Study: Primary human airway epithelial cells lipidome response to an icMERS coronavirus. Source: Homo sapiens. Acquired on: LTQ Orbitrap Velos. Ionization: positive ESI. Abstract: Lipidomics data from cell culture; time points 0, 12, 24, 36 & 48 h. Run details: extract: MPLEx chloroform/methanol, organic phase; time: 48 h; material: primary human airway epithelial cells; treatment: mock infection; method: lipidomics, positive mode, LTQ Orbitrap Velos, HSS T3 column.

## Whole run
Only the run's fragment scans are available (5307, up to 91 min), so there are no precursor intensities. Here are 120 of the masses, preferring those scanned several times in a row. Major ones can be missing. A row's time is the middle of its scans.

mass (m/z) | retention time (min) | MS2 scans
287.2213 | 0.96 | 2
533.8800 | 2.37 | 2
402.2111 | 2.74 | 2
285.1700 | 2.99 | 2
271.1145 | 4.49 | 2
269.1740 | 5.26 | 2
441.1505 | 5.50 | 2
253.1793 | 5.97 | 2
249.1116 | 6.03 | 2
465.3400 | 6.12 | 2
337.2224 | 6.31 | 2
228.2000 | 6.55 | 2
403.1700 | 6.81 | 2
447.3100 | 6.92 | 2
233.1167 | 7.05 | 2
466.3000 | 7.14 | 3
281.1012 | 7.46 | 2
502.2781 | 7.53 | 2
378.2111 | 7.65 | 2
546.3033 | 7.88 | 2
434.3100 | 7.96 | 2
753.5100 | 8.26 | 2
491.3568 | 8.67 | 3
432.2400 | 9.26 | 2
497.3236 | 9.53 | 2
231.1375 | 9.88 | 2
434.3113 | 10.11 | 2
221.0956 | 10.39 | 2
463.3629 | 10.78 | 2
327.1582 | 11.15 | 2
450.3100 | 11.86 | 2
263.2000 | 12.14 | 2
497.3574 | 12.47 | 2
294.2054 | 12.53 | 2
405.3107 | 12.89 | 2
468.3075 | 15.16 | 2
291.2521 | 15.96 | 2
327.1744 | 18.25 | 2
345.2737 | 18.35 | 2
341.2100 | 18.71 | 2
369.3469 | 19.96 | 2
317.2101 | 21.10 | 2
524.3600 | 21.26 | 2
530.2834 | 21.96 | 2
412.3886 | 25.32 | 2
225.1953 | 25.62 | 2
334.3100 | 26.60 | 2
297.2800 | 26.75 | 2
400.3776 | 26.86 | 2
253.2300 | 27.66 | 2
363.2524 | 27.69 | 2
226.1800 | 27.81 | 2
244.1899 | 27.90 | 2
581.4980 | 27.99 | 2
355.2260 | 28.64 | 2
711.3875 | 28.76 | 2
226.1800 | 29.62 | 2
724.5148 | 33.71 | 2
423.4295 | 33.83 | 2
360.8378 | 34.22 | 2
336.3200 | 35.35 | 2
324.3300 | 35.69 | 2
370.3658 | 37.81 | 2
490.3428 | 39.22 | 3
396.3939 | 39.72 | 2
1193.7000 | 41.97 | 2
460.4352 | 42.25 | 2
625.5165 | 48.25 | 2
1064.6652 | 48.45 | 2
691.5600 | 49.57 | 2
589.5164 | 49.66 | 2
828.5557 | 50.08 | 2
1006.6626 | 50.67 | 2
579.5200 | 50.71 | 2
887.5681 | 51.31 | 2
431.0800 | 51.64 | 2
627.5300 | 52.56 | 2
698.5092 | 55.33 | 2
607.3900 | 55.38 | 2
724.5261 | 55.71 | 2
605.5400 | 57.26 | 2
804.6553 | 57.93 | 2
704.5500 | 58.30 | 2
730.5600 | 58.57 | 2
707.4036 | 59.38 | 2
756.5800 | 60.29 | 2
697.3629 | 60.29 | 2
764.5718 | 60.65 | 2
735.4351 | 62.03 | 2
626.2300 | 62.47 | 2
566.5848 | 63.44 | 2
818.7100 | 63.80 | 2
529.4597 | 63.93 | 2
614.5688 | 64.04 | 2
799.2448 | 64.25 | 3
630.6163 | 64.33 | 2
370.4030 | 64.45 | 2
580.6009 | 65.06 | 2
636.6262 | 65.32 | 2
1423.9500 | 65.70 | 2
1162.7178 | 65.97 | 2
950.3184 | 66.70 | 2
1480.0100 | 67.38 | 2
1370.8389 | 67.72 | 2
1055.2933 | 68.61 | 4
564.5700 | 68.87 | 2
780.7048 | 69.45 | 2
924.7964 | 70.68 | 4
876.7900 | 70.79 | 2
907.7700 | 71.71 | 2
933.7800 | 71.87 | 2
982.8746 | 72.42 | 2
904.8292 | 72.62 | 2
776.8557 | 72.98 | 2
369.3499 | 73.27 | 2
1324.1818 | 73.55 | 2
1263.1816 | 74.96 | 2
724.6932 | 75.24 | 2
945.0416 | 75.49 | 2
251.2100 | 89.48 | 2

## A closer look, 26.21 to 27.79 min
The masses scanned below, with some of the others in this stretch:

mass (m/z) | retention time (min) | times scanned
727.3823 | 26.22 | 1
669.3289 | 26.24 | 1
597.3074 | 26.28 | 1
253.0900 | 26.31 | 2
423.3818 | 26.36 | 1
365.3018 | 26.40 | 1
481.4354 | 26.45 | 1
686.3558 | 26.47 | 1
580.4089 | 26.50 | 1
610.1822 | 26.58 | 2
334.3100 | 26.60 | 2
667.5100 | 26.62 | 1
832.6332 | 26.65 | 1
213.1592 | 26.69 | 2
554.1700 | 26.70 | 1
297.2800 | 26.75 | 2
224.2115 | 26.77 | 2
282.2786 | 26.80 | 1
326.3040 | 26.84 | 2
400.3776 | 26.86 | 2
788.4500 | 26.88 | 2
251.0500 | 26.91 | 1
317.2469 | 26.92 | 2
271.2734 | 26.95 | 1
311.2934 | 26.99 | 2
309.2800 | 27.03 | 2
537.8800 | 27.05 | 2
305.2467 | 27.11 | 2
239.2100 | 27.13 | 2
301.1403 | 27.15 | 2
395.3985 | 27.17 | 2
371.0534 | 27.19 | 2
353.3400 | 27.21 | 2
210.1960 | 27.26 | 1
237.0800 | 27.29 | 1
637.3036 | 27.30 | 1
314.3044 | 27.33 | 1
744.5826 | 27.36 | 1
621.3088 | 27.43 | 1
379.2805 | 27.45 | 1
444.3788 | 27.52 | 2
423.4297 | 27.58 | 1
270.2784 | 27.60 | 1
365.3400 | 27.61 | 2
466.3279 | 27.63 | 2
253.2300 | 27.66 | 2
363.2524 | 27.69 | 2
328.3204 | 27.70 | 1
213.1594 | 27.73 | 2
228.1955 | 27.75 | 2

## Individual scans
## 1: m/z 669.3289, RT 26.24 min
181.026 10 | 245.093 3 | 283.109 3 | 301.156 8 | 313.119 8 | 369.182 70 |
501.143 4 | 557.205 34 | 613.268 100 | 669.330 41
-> Precursor loses C4H8 to 613.268. Formula candidates: C41H46N2NaO5+, score 0.19. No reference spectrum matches.

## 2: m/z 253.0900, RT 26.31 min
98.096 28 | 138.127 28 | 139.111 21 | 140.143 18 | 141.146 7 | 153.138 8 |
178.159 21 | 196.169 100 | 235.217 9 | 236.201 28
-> No formula scored well. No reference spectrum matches.

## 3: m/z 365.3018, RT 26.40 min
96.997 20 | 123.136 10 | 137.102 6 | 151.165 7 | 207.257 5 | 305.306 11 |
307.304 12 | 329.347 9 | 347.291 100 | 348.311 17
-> Best ion formula, uncertain: C23H41O3+. A better scan would help confirm this.

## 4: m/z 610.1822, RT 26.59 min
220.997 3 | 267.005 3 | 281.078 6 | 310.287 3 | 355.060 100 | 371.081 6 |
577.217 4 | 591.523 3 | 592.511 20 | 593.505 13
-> Reads as siloxane background ion. A better scan would help confirm this. (p = 0.93)

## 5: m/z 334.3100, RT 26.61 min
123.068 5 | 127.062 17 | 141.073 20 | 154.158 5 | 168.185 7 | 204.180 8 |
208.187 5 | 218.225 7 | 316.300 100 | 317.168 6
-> Best ion formula, uncertain: C22H40NO+. (p = 0.55).
Fragment ions:
- m/z 316.300 C22H38N+
- m/z 154.158 C10H20N+

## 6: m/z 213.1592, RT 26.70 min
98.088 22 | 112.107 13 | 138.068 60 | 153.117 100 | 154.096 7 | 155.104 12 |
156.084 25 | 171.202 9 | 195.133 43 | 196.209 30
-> Composition C11H21N2O2+; not identified further. A better scan would help confirm this. Much of the strong signal is not assigned to this ion.

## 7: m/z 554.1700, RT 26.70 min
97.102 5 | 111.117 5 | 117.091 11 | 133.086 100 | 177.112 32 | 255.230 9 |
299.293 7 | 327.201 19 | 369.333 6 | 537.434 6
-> Small ions: 117.091 C6H13O2+, 97.102 C7H13+. No formula scored well. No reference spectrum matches.

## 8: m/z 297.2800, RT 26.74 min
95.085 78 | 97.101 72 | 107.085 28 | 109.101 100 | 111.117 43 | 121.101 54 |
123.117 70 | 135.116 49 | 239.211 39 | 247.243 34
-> Small ions: 123.117 C9H15+, 111.117 C8H15+, 109.101 C8H13+, 97.101 C7H13+, 95.085 C7H11+. No formula scored well. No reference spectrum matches.

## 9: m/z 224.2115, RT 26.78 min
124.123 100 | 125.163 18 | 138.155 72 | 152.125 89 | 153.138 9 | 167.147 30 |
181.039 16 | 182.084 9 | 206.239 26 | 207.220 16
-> Small ions: 153.138 C9H17N2+. No formula scored well. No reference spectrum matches.

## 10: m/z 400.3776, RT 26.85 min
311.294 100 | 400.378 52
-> Composition C24H50NO3+; not identified further. (p = 0.99).
Fragment ions:
- m/z 400.378 C24H50NO3+ precursor
- m/z 311.294 C20H39O2+

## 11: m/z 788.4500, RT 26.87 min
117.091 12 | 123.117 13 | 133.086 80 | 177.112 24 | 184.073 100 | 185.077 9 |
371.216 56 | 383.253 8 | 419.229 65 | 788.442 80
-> Small ions: 123.117 C9H15+. No formula scored well. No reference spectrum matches.

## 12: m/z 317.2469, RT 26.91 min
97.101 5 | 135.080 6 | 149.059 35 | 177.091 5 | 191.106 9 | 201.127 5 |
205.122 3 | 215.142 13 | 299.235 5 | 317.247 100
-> C21H33O2+; most likely C21H32O2 as [M+H]+. No structure assigned. (p = 0.81).
Fragment ions:
- m/z 317.247 C21H33O2+ precursor
- m/z 299.235 C21H31O+
- m/z 215.142 C15H19O+
- m/z 205.122 C13H17O2+
- m/z 201.127 C14H17O+
- m/z 191.106 C12H15O2+
- m/z 177.091 C11H13O2+
- m/z 149.059 C9H9O2+
- m/z 135.080 C9H11O+
- m/z 97.101 C7H13+

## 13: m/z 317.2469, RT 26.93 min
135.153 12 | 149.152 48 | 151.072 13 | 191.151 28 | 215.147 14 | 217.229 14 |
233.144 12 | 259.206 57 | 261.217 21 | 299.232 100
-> Best ion formula, uncertain: C21H33O2+. Much of the strong signal is not assigned to this ion.

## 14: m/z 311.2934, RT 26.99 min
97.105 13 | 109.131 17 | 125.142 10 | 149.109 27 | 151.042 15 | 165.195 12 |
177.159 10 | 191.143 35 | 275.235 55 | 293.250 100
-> Best ion formula, uncertain: C20H39O2+. Much of the strong signal is not assigned to this ion.

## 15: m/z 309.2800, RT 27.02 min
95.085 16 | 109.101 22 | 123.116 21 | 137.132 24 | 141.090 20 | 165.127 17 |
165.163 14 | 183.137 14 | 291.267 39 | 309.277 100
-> Small ions: 165.163 C12H21+, 137.132 C10H17+, 123.116 C9H15+, 109.101 C8H13+, 95.085 C7H11+. No formula scored well. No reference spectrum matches.

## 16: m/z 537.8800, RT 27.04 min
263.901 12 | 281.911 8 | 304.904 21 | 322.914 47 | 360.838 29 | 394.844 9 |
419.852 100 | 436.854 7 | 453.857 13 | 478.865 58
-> Reads as inorganic or metal-containing ion. (p = 0.80)

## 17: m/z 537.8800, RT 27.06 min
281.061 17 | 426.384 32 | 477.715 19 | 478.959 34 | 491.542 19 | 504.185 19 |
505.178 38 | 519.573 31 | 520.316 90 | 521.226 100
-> Reads as inorganic or metal-containing ion. A better scan would help confirm this. (p = 0.78)

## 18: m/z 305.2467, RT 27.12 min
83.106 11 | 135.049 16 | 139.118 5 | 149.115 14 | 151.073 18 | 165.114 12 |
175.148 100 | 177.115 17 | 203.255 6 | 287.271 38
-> Best ion formula, uncertain: C20H33O2+. Much of the strong signal is not assigned to this ion.

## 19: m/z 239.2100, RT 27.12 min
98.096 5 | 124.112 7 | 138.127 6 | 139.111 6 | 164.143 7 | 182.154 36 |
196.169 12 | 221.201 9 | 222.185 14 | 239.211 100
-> C14H27N2O+; most likely C14H26N2O as [M+H]+. No structure assigned. (p = 0.72).
Fragment ions:
- m/z 239.211 C14H27N2O+ precursor
- m/z 222.185 C14H24NO+
- m/z 221.201 C14H25N2+
- m/z 196.169 C12H22NO+
- m/z 182.154 C11H20NO+
- m/z 164.143 C11H18N+
- m/z 139.111 C9H15O+
- m/z 138.127 C9H16N+
- m/z 124.112 C8H14N+
- m/z 98.096 C6H12N+

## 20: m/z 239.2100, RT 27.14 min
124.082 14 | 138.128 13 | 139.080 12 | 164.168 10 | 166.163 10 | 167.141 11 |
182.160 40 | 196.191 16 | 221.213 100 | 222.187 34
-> Composition C14H27N2O+; not identified further. A better scan would help confirm this. Much of the strong signal is not assigned to this ion.

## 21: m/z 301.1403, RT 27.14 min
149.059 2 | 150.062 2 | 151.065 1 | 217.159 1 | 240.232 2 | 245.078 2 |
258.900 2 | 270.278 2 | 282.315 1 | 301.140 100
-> Best ion formula, uncertain: C16H22NaO4+. The call may need more than this one scan.

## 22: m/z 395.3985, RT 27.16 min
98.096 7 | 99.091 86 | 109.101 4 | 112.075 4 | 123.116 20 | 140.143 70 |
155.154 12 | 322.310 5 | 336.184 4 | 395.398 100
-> Best ion formula, uncertain: C25H51N2O+. (p = 0.78).
Fragment ions:
- m/z 395.398 C25H51N2O+ precursor
- m/z 322.310 C21H40NO+
- m/z 155.154 C9H19N2+
- m/z 140.143 C9H18N+
- m/z 123.116 C9H15+
- m/z 112.075 C6H10NO+
- m/z 109.101 C8H13+
- m/z 99.091 C5H11N2+
- m/z 98.096 C6H12N+

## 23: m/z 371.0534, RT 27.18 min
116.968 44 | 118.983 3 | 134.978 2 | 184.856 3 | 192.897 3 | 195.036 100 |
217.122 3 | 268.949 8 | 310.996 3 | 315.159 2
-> Reads as metal adduct ion. (p = 0.78)

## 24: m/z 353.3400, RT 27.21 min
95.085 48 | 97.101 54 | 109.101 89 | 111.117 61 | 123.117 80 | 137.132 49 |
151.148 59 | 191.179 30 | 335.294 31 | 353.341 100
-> C23H45O2+; most likely C23H44O2 as [M+H]+. No structure assigned. (p = 0.91).
Fragment ions:
- m/z 353.341 C23H45O2+ precursor
- m/z 191.179 C14H23+
- m/z 151.148 C11H19+
- m/z 137.132 C10H17+
- m/z 123.117 C9H15+
- m/z 111.117 C8H15+
- m/z 109.101 C8H13+
- m/z 97.101 C7H13+
- m/z 95.085 C7H11+

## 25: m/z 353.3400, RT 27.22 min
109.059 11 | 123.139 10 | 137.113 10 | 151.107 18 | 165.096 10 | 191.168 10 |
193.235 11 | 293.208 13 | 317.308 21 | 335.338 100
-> Composition C23H45O2+; not identified further. A better scan would help confirm this. Much of the strong signal is not assigned to this ion.

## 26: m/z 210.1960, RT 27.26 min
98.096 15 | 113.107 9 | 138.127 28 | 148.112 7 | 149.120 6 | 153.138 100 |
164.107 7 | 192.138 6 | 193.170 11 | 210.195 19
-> C12H24N3+; most likely C12H23N3 as [M+H]+. No structure assigned. (p = 0.85).
Fragment ions:
- m/z 210.195 C12H24N3+ precursor
- m/z 193.170 C12H21N2+
- m/z 153.138 C9H17N2+
- m/z 138.127 C9H16N+
- m/z 113.107 C6H13N2+
- m/z 98.096 C6H12N+

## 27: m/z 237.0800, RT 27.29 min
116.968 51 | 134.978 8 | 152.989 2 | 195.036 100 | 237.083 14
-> Reads as inorganic or metal-containing ion. (p = 0.93)

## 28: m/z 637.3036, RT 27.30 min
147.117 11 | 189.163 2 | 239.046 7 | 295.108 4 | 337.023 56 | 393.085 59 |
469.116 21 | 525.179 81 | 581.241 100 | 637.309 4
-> Best ion formula, uncertain: C33H51O8P2+. (p = 0.58).
Structure candidates for C33H50O8P2 [M+H]+, most likely first:
- CC(C)(C)c1ccc(OP2(=O)OCC3(CO2)COP(=O)(Oc2ccc(C(C)(C)C)cc2C(C)(C)C)OC3)c(C(C)(C)C)c1 0.42
- none of these 0.58
Fragment ions:
- m/z 637.309 C33H51O8P2+ precursor
- m/z 581.241 C29H43O8P2+
- m/z 525.179 C25H35O8P2+
- m/z 469.116 C21H27O8P2+
- m/z 393.085 C15H23O8P2+
- m/z 337.023 C11H15O8P2+
- m/z 239.046 C11H12O4P+
- m/z 147.117 C11H15+

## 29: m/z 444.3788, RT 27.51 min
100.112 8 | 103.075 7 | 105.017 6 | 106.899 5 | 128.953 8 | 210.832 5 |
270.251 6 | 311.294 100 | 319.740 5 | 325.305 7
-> Small ions: 100.112 C6H14N+. Formula candidates: C24H50N3O4+, score 0.16. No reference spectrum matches.

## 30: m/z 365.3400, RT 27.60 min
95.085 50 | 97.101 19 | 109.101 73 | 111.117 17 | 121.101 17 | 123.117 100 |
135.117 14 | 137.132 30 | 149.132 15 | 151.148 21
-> C24H45O2+; most likely C24H44O2 as [M+H]+. No structure assigned. (p = 0.80).
Fragment ions:
- m/z 151.148 C11H19+
- m/z 149.132 C11H17+
- m/z 137.132 C10H17+
- m/z 135.117 C10H15+
- m/z 123.117 C9H15+
- m/z 121.101 C9H13+
- m/z 111.117 C8H15+
- m/z 109.101 C8H13+
- m/z 97.101 C7H13+
- m/z 95.085 C7H11+

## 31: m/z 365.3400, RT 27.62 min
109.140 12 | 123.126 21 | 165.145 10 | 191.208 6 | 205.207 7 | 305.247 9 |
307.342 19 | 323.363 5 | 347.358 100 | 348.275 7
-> Composition C24H45O2+; not identified further. A better scan would help confirm this. Much of the strong signal is not assigned to this ion.

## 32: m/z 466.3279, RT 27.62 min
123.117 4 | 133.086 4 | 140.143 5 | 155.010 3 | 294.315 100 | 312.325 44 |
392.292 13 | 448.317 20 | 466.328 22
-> C23H49NO6P+; most likely C23H48NO6P as [M+H]+. No structure assigned. (p = 0.97). Class: Glycerophospholipids.
Fragment ions:
- m/z 466.328 C23H49NO6P+ precursor
- m/z 448.317 C23H47NO5P+
- m/z 392.292 C20H43NO4P+
- m/z 312.325 C20H42NO+
- m/z 294.315 C20H40N+
- m/z 140.143 C9H18N+

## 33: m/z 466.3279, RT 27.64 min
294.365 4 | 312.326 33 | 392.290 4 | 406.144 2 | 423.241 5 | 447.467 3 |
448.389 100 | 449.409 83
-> Composition C23H49NO6P+; not identified further. A better scan would help confirm this. Much of the strong signal is not assigned to this ion.

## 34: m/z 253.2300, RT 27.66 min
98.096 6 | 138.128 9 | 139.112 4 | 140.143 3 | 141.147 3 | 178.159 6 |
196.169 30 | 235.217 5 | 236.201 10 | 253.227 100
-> No formula scored well. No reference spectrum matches.

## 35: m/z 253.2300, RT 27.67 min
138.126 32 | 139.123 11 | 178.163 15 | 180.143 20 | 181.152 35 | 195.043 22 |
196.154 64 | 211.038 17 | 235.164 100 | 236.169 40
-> No formula scored well. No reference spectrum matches.

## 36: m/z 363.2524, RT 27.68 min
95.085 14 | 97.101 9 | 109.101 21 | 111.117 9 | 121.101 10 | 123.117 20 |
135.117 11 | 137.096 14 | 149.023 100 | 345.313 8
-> C22H35O4+; most likely C22H34O4 as [M+H]+. No structure assigned. (p = 0.94). Class: Benzene and substituted derivatives.
Fragment ions:
- m/z 149.023 C8H5O3+
- m/z 137.096 C9H13O+
- m/z 135.117 C10H15+
- m/z 123.117 C9H15+
- m/z 121.101 C9H13+
- m/z 111.117 C8H15+
- m/z 109.101 C8H13+
- m/z 97.101 C7H13+
- m/z 95.085 C7H11+

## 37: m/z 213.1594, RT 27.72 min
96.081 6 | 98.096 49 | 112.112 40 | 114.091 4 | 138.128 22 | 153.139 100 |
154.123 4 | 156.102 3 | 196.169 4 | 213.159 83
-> C11H21N2O2+; most likely C11H20N2O2 as [M+H]+. No structure assigned. (p = 0.90).
Fragment ions:
- m/z 213.159 C11H21N2O2+ precursor
- m/z 153.139 C9H17N2+
- m/z 138.128 C9H16N+
- m/z 112.112 C7H14N+
- m/z 98.096 C6H12N+
- m/z 96.081 C6H10N+

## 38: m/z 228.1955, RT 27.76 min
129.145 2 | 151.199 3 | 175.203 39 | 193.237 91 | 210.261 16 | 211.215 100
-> Best ion formula, uncertain: C13H26NO2+. A better scan would help confirm this. Much of the strong signal is not assigned to this ion.

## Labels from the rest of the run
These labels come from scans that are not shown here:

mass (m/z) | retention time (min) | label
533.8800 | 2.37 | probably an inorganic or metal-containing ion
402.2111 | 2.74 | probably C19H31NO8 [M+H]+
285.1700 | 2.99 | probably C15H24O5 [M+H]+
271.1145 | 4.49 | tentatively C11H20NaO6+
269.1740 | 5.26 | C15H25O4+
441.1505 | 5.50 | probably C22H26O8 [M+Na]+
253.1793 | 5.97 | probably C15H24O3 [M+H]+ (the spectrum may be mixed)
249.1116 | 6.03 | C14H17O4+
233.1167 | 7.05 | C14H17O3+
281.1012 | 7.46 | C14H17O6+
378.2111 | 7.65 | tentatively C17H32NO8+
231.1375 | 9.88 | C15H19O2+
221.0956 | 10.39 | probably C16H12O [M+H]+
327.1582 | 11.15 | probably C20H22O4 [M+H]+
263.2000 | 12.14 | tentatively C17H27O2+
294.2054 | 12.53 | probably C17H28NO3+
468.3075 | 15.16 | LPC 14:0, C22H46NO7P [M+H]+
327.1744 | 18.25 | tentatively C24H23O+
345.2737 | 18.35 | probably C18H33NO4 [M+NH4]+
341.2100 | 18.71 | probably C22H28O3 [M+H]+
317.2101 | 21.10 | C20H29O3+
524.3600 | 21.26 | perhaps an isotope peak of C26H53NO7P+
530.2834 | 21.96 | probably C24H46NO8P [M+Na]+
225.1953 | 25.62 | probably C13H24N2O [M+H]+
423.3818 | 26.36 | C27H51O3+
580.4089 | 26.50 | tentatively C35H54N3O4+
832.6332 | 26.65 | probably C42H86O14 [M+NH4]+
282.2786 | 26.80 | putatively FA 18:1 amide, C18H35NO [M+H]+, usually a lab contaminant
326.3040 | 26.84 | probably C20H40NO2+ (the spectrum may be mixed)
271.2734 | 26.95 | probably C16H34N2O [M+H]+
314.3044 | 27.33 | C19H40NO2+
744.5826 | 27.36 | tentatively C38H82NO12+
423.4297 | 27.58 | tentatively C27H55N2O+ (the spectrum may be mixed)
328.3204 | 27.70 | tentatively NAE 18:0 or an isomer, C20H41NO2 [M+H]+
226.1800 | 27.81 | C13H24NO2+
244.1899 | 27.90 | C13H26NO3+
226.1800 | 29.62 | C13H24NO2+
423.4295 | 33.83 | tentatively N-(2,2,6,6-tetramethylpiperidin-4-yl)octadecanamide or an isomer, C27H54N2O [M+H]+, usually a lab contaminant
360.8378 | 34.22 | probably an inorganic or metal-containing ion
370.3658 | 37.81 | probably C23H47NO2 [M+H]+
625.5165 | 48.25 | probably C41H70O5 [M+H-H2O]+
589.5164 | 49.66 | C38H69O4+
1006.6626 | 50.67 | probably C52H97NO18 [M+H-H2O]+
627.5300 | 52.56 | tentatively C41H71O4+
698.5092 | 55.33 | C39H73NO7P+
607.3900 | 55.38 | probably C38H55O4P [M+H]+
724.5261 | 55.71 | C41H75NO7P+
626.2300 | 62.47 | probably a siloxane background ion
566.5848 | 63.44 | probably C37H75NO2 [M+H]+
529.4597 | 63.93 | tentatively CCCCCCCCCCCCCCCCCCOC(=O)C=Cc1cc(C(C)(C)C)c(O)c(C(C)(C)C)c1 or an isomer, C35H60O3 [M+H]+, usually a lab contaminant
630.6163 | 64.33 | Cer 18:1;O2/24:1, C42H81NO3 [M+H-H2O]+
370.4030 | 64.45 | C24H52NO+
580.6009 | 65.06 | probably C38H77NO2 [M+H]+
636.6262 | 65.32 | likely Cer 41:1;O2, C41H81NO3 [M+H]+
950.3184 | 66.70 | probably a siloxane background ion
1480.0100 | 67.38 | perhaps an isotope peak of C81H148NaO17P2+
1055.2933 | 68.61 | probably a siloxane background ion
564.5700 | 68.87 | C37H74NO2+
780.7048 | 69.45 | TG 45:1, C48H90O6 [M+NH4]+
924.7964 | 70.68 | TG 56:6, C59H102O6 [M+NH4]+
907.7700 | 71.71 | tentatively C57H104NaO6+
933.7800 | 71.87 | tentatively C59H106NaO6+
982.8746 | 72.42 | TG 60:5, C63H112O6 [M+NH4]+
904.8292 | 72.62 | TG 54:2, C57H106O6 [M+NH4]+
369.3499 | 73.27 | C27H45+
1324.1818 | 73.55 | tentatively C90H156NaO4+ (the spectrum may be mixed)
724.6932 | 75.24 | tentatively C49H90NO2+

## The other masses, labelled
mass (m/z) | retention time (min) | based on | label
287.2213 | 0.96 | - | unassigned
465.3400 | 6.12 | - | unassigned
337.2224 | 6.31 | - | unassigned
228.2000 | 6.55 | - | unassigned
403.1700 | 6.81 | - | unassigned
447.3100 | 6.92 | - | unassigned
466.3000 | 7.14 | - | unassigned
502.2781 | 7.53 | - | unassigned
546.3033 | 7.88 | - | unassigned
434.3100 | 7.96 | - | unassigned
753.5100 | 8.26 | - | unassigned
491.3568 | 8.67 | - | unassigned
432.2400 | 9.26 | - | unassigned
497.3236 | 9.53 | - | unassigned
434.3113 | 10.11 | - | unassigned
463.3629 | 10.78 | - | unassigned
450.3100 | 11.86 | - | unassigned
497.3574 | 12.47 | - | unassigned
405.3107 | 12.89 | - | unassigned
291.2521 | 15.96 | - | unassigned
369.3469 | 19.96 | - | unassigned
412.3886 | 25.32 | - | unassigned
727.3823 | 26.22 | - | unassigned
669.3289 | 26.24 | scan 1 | unassigned
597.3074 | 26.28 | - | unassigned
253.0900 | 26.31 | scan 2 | unassigned
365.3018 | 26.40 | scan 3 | tentatively C23H41O3+
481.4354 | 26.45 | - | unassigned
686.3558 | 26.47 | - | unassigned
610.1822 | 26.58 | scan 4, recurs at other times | probably a siloxane background ion (perhaps background, or a peak's tail)
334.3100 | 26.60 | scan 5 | tentatively C22H40NO+
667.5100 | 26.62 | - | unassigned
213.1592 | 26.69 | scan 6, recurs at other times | probably C11H21N2O2+ (the spectrum may be mixed) (perhaps background, or a peak's tail)
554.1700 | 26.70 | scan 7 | unassigned
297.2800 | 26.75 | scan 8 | unassigned
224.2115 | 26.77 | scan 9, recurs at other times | unassigned (perhaps background, or a peak's tail)
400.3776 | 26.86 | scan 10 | C24H50NO3+
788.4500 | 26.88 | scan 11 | unassigned
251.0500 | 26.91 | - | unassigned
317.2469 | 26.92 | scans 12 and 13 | probably C21H32O2 [M+H]+
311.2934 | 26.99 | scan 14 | tentatively C20H39O2+ (the spectrum may be mixed)
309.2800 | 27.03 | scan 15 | unassigned
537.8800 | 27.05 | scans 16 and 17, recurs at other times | probably an inorganic or metal-containing ion (perhaps background, or a peak's tail)
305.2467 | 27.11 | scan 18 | tentatively C20H33O2+ (the spectrum may be mixed)
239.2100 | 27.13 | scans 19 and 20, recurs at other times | probably C14H26N2O [M+H]+ (perhaps background, or a peak's tail)
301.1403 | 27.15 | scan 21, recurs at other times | tentatively C16H22NaO4+ (perhaps background, or a peak's tail)
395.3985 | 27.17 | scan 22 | tentatively C25H51N2O+
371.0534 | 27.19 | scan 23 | probably a metal adduct ion
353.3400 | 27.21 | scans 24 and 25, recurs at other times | probably C23H44O2 [M+H]+ (perhaps background, or a peak's tail)
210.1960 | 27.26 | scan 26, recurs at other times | probably C12H23N3 [M+H]+ (perhaps background, or a peak's tail)
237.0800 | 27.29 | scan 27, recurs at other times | probably an inorganic or metal-containing ion (perhaps background, or a peak's tail)
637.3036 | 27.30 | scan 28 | tentatively C33H51O8P2+
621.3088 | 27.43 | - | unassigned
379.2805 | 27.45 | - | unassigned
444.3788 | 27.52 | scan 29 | unassigned
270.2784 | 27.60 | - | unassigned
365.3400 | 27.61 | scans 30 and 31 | probably C24H44O2 [M+H]+
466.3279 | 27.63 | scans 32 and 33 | probably C23H48NO6P [M+H]+
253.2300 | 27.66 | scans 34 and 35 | unassigned
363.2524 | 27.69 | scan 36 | probably C22H34O4 [M+H]+
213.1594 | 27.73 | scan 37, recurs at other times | probably C11H20N2O2 [M+H]+ (perhaps background, or a peak's tail)
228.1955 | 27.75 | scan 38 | tentatively C13H26NO2+ (the spectrum may be mixed)
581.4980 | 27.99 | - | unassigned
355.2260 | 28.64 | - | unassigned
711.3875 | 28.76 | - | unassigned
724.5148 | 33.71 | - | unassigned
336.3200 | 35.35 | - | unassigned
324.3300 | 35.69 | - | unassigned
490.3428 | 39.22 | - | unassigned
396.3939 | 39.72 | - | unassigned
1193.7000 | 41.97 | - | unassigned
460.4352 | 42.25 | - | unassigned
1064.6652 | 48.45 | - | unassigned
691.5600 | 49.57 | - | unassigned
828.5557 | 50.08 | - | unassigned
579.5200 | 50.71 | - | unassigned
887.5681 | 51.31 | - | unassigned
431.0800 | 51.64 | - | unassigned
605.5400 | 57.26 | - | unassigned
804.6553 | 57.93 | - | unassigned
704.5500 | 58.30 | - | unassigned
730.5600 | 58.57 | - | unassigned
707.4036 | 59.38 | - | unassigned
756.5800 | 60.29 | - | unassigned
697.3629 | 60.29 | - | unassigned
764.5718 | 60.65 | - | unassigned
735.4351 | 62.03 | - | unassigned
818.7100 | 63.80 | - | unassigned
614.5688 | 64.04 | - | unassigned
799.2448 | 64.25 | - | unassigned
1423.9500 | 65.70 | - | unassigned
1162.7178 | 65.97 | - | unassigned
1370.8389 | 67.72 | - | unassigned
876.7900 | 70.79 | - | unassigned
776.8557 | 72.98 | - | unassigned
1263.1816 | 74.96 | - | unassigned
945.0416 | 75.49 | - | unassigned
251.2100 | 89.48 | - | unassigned